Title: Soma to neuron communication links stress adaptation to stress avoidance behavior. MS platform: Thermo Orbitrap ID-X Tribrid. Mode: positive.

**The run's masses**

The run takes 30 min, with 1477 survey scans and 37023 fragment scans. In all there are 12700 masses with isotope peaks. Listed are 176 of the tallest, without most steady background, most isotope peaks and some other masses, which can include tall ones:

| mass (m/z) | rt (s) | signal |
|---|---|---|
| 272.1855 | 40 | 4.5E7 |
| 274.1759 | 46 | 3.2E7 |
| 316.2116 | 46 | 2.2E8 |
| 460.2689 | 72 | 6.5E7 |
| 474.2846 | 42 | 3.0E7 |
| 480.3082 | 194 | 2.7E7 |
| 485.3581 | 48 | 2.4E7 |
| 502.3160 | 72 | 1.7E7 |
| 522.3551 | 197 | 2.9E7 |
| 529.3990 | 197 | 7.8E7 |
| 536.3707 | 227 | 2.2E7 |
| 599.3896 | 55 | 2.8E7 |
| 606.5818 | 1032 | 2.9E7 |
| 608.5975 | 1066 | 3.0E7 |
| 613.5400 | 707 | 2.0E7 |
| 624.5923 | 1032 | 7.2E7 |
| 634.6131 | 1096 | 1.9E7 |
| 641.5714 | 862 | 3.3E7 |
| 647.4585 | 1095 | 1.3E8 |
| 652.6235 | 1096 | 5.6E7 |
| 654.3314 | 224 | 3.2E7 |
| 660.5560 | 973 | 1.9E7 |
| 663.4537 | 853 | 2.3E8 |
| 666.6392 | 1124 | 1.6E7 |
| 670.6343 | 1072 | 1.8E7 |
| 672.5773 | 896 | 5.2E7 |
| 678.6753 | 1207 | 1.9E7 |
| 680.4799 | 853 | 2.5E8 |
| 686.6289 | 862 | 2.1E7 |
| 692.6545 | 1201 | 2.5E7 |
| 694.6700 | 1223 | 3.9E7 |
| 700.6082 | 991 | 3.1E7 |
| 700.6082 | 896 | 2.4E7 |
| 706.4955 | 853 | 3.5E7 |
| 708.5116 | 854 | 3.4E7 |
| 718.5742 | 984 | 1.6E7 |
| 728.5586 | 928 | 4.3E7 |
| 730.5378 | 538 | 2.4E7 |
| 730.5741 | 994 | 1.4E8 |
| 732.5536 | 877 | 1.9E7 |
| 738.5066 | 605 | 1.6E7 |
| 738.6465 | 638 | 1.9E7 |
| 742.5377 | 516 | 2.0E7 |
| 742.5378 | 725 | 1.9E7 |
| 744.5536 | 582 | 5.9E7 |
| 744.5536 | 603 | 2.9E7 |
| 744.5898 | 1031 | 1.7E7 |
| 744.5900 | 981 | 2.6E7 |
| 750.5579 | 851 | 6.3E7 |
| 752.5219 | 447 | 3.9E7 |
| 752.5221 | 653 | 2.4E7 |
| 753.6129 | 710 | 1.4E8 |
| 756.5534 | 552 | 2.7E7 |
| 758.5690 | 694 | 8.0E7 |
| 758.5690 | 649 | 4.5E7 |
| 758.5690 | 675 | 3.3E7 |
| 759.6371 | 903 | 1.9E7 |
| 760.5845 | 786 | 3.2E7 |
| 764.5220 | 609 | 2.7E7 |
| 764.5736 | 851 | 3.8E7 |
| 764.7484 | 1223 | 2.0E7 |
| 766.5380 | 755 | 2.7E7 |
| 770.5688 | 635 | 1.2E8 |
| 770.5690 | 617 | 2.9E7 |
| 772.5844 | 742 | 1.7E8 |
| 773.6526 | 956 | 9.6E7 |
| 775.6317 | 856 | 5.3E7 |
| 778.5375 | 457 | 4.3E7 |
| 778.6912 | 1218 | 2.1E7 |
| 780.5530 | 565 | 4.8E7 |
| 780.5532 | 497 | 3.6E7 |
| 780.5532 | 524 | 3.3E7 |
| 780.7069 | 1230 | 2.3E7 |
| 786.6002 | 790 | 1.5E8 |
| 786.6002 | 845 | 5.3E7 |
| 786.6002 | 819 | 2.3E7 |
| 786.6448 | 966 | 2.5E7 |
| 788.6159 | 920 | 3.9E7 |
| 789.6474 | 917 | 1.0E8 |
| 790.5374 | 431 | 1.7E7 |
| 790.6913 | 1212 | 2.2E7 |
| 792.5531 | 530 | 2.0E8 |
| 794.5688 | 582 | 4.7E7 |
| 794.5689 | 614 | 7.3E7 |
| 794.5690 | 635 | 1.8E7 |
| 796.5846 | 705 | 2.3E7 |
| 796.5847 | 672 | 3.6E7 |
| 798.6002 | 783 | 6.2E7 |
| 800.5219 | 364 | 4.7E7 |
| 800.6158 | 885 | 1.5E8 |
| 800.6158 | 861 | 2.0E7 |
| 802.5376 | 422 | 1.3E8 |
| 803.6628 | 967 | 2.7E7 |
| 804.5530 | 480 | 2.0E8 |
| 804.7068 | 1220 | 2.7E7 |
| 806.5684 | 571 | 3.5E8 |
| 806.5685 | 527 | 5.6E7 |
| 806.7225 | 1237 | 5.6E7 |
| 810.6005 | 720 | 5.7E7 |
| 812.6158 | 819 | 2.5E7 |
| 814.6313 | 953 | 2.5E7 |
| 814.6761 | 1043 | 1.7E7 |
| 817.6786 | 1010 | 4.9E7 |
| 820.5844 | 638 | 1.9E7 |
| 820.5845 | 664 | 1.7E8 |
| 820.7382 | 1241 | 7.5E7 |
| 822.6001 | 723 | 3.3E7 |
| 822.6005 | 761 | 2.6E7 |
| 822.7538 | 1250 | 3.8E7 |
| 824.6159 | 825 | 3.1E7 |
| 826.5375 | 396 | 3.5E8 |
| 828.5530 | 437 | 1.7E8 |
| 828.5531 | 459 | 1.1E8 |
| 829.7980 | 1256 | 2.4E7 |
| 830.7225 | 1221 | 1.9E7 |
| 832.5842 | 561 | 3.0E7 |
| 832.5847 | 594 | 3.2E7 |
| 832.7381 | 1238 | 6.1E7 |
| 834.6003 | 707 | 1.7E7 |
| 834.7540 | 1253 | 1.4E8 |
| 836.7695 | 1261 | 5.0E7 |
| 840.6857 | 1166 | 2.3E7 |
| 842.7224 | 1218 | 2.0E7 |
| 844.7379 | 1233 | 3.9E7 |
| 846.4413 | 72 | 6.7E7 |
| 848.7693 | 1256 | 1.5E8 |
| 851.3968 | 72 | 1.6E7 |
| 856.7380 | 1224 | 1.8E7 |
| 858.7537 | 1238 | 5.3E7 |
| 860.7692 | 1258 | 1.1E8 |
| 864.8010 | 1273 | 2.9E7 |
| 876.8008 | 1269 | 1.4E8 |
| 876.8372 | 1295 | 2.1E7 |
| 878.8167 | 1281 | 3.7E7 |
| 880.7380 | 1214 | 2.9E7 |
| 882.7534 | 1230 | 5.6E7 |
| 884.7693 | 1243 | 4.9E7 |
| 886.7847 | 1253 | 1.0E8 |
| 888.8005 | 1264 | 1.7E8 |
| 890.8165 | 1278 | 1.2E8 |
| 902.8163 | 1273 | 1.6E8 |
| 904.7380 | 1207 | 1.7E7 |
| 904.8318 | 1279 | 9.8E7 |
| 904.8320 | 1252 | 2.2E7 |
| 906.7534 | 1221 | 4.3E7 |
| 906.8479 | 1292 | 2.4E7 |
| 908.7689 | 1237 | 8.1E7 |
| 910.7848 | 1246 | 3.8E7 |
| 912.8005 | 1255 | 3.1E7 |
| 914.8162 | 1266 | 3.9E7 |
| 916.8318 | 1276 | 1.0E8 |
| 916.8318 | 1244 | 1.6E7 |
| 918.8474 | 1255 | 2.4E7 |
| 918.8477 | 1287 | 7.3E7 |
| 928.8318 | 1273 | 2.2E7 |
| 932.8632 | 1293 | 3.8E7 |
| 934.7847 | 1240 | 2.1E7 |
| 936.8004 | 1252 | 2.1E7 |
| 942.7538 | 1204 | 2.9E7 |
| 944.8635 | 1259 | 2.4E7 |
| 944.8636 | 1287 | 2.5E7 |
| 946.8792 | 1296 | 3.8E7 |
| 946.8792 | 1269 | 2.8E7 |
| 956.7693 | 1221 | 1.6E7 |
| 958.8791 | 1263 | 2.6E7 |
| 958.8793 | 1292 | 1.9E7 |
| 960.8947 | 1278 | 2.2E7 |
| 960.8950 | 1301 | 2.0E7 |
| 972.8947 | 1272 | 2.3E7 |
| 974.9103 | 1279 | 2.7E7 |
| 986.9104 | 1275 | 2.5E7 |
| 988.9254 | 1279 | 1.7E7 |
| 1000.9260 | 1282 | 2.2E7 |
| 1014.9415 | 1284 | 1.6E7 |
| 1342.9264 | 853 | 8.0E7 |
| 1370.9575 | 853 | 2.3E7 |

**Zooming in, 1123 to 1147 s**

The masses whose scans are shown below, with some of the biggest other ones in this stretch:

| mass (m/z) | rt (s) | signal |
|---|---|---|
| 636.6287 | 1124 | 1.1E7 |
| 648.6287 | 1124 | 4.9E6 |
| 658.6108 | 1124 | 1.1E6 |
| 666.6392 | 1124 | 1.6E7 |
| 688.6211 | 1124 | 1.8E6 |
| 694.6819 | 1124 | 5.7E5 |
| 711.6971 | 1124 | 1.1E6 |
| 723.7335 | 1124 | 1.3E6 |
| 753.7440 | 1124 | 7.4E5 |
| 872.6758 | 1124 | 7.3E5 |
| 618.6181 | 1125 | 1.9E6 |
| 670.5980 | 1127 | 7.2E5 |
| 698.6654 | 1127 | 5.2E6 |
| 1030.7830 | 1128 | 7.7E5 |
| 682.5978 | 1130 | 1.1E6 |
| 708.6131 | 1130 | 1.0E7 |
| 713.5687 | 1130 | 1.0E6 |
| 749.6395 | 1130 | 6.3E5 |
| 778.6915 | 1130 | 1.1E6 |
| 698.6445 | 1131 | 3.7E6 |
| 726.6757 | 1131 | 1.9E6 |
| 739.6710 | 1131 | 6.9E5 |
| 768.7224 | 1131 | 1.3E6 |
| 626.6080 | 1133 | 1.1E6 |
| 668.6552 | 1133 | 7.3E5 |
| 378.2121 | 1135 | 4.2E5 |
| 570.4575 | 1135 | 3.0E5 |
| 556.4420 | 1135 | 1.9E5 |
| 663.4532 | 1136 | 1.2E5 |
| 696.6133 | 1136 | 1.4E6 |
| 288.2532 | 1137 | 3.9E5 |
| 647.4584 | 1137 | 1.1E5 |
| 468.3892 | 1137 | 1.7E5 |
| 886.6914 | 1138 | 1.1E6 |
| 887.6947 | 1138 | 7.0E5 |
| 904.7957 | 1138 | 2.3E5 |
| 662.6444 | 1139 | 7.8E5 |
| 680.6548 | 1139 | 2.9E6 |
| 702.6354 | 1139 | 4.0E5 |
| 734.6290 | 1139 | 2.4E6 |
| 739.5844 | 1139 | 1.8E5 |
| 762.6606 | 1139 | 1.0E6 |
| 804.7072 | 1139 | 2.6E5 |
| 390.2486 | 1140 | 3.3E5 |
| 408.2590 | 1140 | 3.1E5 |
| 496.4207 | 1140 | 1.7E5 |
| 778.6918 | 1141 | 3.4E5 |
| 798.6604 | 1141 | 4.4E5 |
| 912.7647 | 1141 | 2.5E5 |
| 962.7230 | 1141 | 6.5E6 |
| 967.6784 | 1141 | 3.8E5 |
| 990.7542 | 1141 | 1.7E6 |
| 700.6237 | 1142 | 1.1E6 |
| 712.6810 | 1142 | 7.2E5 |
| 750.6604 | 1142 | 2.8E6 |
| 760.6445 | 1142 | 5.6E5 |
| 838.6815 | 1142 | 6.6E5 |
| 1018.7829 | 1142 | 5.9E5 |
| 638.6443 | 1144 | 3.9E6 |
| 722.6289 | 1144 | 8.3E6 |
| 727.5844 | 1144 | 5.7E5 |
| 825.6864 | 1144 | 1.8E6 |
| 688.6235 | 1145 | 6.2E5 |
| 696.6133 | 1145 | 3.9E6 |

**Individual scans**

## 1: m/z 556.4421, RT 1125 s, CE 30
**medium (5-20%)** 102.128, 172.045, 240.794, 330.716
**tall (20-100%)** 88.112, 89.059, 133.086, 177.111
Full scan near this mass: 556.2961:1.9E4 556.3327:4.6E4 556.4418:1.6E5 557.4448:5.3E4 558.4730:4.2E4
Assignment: The ion is C28H62NO9+. Confidence 1.00. Class: Organooxygen compounds.
Assigned peaks: m/z 177.111 C8H17O4+; m/z 172.045 C3H10NO7+; m/z 133.086 C6H13O3+; m/z 89.059 C4H9O2+

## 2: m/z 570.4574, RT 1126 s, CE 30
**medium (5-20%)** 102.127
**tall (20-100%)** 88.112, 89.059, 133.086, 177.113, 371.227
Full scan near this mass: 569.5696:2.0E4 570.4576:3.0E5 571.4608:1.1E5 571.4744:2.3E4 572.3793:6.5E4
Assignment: The ion is C29H64NO9+. Confidence 0.97. Class: Organooxygen compounds.
Assigned peaks: m/z 371.227 C16H35O9+; m/z 177.113 C8H17O4+; m/z 133.086 C6H13O3+; m/z 89.059 C4H9O2+

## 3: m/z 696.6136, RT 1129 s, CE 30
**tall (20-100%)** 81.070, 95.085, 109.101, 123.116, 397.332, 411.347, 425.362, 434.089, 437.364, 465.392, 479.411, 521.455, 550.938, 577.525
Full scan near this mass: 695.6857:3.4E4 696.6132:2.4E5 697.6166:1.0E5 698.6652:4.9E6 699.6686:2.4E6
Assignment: [M+NH4]+ of TG 39:1, C42H78O6 (rule-based lipid annotation). Sum composition; the individual chains are not resolved.
Assigned peaks: m/z 521.455 C33H61O4+; m/z 465.392 C29H53O4+; m/z 425.362 C26H49O4+; m/z 411.347 C25H47O4+; m/z 123.116 C9H15+; m/z 109.101 C8H13+; m/z 95.085 C7H11+; m/z 81.070 C6H9+

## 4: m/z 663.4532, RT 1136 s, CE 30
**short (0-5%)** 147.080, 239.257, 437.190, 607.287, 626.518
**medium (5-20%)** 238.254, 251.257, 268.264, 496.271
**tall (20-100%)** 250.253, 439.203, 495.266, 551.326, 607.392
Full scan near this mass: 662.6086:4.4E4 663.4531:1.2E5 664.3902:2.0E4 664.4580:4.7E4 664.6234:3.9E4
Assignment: [M+H]+ of C42H63O4P, probably Tris(2,4-di-tert-butylphenyl)phosphate, CC(C)(C)c1ccc(OP(=O)(Oc2ccc(C(C)(C)C)cc2C(C)(C)C)Oc2ccc(C(C)(C)C)cc2C(C)(C)C)c(C(C)(C)C)c1. Confidence 0.76. Class: Organic phosphoric acids and derivatives.
Assigned peaks: m/z 551.326 C34H48O4P+; m/z 495.266 C30H40O4P+; m/z 439.203 C26H32O4P+
Possible structures for C42H63O4P [M+H]+ (probability): Tris(2,4-di-tert-butylphenyl)phosphate, CC(C)(C)c1ccc(OP(=O)(Oc2ccc(C(C)(C)C)cc2C(C)(C)C)Oc2ccc(C(C)(C)C)cc2C(C)(C)C)c(C(C)(C)C)c1, p=0.76; tris(3,5-ditert-butylphenyl) phosphate, CC(C)(C)c1cc(OP(=O)(Oc2cc(C(C)(C)C)cc(C(C)(C)C)c2)Oc2cc(C(C)(C)C)cc(C(C)(C)C)c2)cc(C(C)(C)C)c1, p=0.04; not listed, p=0.20

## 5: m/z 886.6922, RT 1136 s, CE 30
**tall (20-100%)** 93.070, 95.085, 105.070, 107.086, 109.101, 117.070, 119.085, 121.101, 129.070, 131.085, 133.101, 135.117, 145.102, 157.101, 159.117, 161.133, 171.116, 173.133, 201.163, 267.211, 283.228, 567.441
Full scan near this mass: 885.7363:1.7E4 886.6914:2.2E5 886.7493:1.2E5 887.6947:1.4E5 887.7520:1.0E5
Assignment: [M+NH4]+ of TG 54:11, C57H88O6 (rule-based lipid annotation). Only the total of carbons and double bonds is known.
Assigned peaks: m/z 567.441 C37H59O4+; m/z 283.228 C20H29N+•; m/z 267.211 C20H27+; m/z 201.163 C15H21+; m/z 173.133 C13H17+; m/z 171.116 C13H15+; m/z 161.133 C12H17+; m/z 159.117 C12H15+; m/z 157.101 C12H13+; m/z 145.102 C11H13+; m/z 135.117 C10H15+; m/z 133.101 C10H13+; m/z 131.085 C10H11+; m/z 129.070 C10H9+; m/z 121.101 C9H13+; m/z 119.085 C9H11+; m/z 117.070 C9H9+; m/z 109.101 C8H13+; m/z 107.086 C8H11+; m/z 105.070 C8H9+; m/z 95.085 C7H11+; m/z 93.070 C7H9+

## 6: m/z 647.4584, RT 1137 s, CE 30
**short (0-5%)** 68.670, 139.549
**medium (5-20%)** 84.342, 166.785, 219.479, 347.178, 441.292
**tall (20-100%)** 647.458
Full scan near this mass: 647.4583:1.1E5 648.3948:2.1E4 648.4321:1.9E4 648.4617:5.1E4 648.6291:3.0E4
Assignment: Tentative composition C42H64O3P+.

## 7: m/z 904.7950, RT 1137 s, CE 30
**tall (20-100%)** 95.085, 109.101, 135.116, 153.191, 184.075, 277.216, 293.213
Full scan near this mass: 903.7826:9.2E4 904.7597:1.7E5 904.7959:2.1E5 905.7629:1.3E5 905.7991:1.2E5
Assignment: Small ions: 135.116 C10H15+, 109.101 C8H13+, 95.085 C7H11+. Formula: undetermined. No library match.

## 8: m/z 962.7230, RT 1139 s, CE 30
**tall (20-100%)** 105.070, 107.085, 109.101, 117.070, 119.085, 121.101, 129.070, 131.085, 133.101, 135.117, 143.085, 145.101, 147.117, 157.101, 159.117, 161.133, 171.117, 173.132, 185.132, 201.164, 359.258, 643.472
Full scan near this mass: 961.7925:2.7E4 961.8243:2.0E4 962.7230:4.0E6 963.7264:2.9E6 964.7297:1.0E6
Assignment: [M+NH4]+ of TG 60:15, C63H92O6; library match, given at the level the spectrum supports.
Assigned peaks: m/z 643.472 C43H63O4+; m/z 359.258 C23H35O3+; m/z 201.164 C15H21+; m/z 185.132 C14H17+; m/z 173.132 C13H17+; m/z 171.117 C13H15+; m/z 161.133 C12H17+; m/z 159.117 C12H15+; m/z 157.101 C12H13+; m/z 147.117 C11H15+; m/z 145.101 C11H13+; m/z 143.085 C11H11+; m/z 135.117 C10H15+; m/z 133.101 C10H13+; m/z 131.085 C10H11+; m/z 129.070 C10H9+; m/z 121.101 C9H13+; m/z 119.085 C9H11+; m/z 117.070 C9H9+; m/z 109.101 C8H13+; m/z 107.085 C8H11+; m/z 105.070 C8H9+

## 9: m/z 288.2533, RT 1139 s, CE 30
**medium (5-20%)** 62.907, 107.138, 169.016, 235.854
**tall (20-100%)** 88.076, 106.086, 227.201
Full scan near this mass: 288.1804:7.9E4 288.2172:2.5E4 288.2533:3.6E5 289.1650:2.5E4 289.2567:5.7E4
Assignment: Tentative formulas, best first: C16H34NO3+ 0.70. If right, neutral C16H33NO3, [M+H]+. If C16H34NO3+: assigned product ions: 106.086 C4H12NO2+, 88.076 C4H10NO+. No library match.

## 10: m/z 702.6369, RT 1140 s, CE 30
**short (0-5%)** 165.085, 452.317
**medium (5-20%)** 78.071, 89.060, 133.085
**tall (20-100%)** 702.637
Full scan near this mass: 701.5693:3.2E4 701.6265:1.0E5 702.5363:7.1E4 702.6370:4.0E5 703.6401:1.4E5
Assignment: Likely the lipid Cer 43:1;O3 (C43H85NO4, [M+Na]+). Another ion of the same compound would help confirm this. Confidence 0.90.

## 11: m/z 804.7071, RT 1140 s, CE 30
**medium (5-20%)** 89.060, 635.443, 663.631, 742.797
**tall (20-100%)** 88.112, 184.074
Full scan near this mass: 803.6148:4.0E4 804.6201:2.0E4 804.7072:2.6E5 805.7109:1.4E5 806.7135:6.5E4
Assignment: Small ions: 89.060 C4H9O2+, 88.112 C5H14N+. Formula: undetermined. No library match.

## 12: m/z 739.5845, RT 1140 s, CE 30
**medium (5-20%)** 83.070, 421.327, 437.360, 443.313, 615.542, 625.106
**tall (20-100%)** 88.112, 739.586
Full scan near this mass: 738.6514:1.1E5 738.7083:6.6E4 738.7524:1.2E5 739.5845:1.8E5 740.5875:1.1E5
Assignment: The ion is C45H80NaO6+. Another ion of the same compound would help confirm this.

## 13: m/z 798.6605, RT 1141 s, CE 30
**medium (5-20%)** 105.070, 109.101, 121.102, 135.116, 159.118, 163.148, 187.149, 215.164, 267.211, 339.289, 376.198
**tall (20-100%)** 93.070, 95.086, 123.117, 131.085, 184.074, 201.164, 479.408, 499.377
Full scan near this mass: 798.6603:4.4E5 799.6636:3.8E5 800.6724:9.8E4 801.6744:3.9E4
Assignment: Tentative composition C50H88NO6+.
Assigned peaks: m/z 499.377 C32H51O4+; m/z 479.408 C30H55O4+; m/z 339.289 C21H39O3+; m/z 267.211 C20H27+; m/z 215.164 C12H23O3+; m/z 201.164 C15H21+; m/z 163.148 C12H19+; m/z 135.116 C10H15+; m/z 131.085 C10H11+; m/z 123.117 C9H15+; m/z 121.102 C9H13+; m/z 109.101 C8H13+; m/z 105.070 C8H9+; m/z 95.086 C7H11+; m/z 93.070 C7H9+

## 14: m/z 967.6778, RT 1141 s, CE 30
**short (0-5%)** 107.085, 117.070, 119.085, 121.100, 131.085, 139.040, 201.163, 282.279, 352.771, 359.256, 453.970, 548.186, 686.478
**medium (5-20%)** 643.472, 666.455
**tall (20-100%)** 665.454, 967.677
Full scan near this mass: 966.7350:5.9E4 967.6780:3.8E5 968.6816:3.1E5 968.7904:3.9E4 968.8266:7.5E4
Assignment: Comes out with scan 8, and together they fit one molecule, C63H92O6, as [M+NH4]+ there and [M+Na]+ here. The ion is then C63H92NaO6+.
Assigned peaks: m/z 967.677 C63H92NaO6+ (precursor); m/z 643.472 C43H63O4+; m/z 201.163 C15H21+; m/z 131.085 C10H11+; m/z 119.085 C9H11+; m/z 117.070 C9H9+; m/z 107.085 C8H11+

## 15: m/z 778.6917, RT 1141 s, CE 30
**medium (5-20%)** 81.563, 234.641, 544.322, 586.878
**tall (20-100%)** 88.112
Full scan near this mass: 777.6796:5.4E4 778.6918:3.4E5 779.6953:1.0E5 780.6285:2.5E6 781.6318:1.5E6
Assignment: Tentative composition C48H92NO6+. Confidence 0.62.

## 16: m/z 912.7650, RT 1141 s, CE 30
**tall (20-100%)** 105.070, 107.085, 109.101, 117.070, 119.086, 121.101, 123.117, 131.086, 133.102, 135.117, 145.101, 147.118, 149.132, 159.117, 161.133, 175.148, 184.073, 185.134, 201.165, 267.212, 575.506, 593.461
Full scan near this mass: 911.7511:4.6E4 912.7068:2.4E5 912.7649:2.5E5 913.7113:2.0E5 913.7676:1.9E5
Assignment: Small ions: 161.133 C12H17+, 145.101 C11H13+, 135.117 C10H15+, 123.117 C9H15+, 119.086 C9H11+, 117.070 C9H9+, 109.101 C8H13+, 107.085 C8H11+, 105.070 C8H9+. Formula: undetermined. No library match.

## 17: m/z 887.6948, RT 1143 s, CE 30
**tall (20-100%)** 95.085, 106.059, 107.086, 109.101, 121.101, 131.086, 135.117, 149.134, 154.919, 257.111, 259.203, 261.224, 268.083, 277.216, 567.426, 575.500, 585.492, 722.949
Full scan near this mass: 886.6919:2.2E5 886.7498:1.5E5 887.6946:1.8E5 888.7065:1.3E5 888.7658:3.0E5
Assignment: Tentative composition C57H92NO6+. The selected precursor is its M+1 isotope peak.

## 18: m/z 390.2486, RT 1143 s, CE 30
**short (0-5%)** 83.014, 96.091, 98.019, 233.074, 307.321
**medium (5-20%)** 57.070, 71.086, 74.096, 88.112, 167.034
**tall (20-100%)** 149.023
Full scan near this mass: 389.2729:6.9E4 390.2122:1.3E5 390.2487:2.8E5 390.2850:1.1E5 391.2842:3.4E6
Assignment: Tentative composition C19H36NO7+. Another ion of the same compound would help confirm this. Confidence 0.79.
Assigned peaks: m/z 167.034 C8H7O4+; m/z 149.023 C8H5O3+; m/z 88.112 C5H14N+; m/z 74.096 C4H12N+; m/z 71.086 C5H11+; m/z 57.070 C4H9+

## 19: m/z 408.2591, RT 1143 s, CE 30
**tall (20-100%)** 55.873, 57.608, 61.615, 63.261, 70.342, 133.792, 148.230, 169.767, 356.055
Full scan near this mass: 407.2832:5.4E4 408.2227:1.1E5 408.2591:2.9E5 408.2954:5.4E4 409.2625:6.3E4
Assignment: Tentative composition C19H38NO8+. This scan alone may not settle the call. Much of the strong signal is not assigned to this ion.

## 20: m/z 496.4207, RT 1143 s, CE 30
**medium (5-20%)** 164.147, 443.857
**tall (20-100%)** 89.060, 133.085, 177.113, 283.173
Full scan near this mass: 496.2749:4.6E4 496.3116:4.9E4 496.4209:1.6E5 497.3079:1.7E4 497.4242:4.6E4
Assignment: Likely formula C26H54O7 ([M+NH4]+, ion C26H58NO7+). Confidence 0.89.

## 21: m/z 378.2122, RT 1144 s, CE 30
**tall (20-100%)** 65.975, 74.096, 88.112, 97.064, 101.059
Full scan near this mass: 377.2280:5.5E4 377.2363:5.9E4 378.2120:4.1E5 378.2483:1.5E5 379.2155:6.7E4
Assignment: Tentative composition C17H32NO8+. Confidence 0.85.
Assigned peaks: m/z 101.059 C5H9O2+; m/z 97.064 C6H9O+; m/z 88.112 C5H14N+; m/z 74.096 C4H12N+

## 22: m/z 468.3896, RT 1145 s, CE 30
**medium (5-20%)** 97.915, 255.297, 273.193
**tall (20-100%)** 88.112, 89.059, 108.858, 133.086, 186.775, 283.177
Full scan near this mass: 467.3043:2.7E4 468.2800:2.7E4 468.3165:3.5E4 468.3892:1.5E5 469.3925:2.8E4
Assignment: Tentative composition C24H54NO7+. This scan alone may not settle the call. Confidence 0.70. The spectrum may be mixed.

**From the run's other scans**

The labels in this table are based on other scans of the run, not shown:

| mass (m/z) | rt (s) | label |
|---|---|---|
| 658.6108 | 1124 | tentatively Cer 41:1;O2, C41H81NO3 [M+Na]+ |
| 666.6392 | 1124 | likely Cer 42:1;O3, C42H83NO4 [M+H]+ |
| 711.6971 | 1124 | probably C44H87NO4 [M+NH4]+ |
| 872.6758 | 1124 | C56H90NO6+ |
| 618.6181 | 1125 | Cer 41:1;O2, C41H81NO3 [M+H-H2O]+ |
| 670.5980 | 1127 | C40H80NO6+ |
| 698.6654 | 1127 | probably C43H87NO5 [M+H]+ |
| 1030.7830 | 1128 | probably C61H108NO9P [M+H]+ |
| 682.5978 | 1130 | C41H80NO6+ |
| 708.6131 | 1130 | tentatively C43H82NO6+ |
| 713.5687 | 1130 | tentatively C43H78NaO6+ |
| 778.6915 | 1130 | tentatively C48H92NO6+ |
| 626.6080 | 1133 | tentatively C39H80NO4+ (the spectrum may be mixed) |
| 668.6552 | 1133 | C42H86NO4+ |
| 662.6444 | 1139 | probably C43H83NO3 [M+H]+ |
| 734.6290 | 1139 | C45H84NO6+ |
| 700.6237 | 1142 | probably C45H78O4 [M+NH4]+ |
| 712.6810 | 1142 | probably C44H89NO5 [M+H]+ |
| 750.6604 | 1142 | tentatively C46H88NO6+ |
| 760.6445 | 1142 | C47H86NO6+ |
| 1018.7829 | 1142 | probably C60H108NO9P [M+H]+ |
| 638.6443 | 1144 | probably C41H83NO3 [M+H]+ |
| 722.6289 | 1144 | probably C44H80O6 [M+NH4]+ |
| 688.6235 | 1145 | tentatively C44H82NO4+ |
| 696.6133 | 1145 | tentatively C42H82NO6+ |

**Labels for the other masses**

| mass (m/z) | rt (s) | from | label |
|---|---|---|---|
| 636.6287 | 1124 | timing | probably [M+H]+ of the molecule that gives 618.6181 (Cer 41:1;O2) |
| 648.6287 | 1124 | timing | probably [M+H-H2O]+ of the molecule that gives 666.6392 (likely Cer 42:1;O3) |
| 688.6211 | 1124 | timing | probably [M+Na]+ of the molecule that gives 666.6392 (likely Cer 42:1;O3) |
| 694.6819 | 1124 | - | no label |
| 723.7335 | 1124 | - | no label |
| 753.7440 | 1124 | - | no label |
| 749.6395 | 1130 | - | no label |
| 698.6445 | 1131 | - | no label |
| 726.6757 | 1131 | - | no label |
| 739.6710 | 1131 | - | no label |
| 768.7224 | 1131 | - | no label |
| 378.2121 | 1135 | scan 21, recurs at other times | tentatively C17H32NO8+ (perhaps background, or a peak's tail) |
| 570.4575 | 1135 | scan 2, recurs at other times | C29H64NO9+ (perhaps background, or a peak's tail) |
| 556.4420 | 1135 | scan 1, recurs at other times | C28H62NO9+ (perhaps background, or a peak's tail) |
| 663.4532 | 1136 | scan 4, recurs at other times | likely Tris(2,4-di-tert-butylphenyl)phosphate, C42H63O4P [M+H]+, usually a lab contaminant (perhaps background, or a peak's tail) |
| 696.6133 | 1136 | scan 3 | TG 39:1, C42H78O6 [M+NH4]+ |
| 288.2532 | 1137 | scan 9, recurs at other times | no label (perhaps background, or a peak's tail) |
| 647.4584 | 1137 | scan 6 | tentatively C42H64O3P+ |
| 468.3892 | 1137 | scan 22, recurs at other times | tentatively C24H54NO7+ (the spectrum may be mixed) (perhaps background, or a peak's tail) |
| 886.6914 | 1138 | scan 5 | TG 54:11, C57H88O6 [M+NH4]+ |
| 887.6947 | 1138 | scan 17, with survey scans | probably an isotope peak of 886.6914 |
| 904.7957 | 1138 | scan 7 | no label |
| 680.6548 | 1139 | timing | probably [M+H]+ of the molecule that gives 702.6354 (likely Cer 43:1;O3) |
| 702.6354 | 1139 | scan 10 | likely Cer 43:1;O3, C43H85NO4 [M+Na]+ |
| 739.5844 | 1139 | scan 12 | probably C45H80NaO6+ |
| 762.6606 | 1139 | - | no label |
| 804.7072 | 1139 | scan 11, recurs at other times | no label (perhaps background, or a peak's tail) |
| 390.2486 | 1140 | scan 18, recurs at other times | tentatively C19H36NO7+ (perhaps background, or a peak's tail) |
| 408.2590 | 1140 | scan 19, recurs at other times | tentatively C19H38NO8+ (the spectrum may be mixed) (perhaps background, or a peak's tail) |
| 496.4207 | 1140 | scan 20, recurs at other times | probably C26H54O7 [M+NH4]+ (perhaps background, or a peak's tail) |
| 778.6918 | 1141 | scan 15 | tentatively C48H92NO6+ |
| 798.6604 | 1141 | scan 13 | tentatively C50H88NO6+ |
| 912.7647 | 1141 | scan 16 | no label |
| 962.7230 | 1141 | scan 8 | putatively TG 60:15, C63H92O6 [M+NH4]+ |
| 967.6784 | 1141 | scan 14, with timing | probably [M+Na]+ of the molecule that gives 962.7230 (putatively TG 60:15) |
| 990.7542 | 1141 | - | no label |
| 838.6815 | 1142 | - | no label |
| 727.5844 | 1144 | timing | probably [M+Na]+ of the molecule that gives 722.6289 (C44H80O6) |
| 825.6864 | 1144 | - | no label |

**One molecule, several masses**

- At 1124 s, 3 masses probably come from one molecule, likely Cer 42:1;O3 (C42H83NO4): 666.6392 [M+H]+, 688.6211 [M+Na]+ and 648.6287 [M+H-H2O]+.
- At 1125 s, 2 masses probably come from one molecule, Cer 41:1;O2 (C41H81NO3): 618.6181 [M+H-H2O]+ and 636.6287 [M+H]+.
- At 1139 s, 2 masses probably come from one molecule, likely Cer 43:1;O3 (C43H85NO4): 702.6354 [M+Na]+ and 680.6548 [M+H]+.
- At 1141 s, 2 masses probably come from one molecule, putatively TG 60:15 (C63H92O6): 962.7230 [M+NH4]+ and 967.6784 [M+Na]+.
- At 1144 s, 2 masses probably come from one molecule, C44H80O6: 722.6289 [M+NH4]+ and 727.5844 [M+Na]+.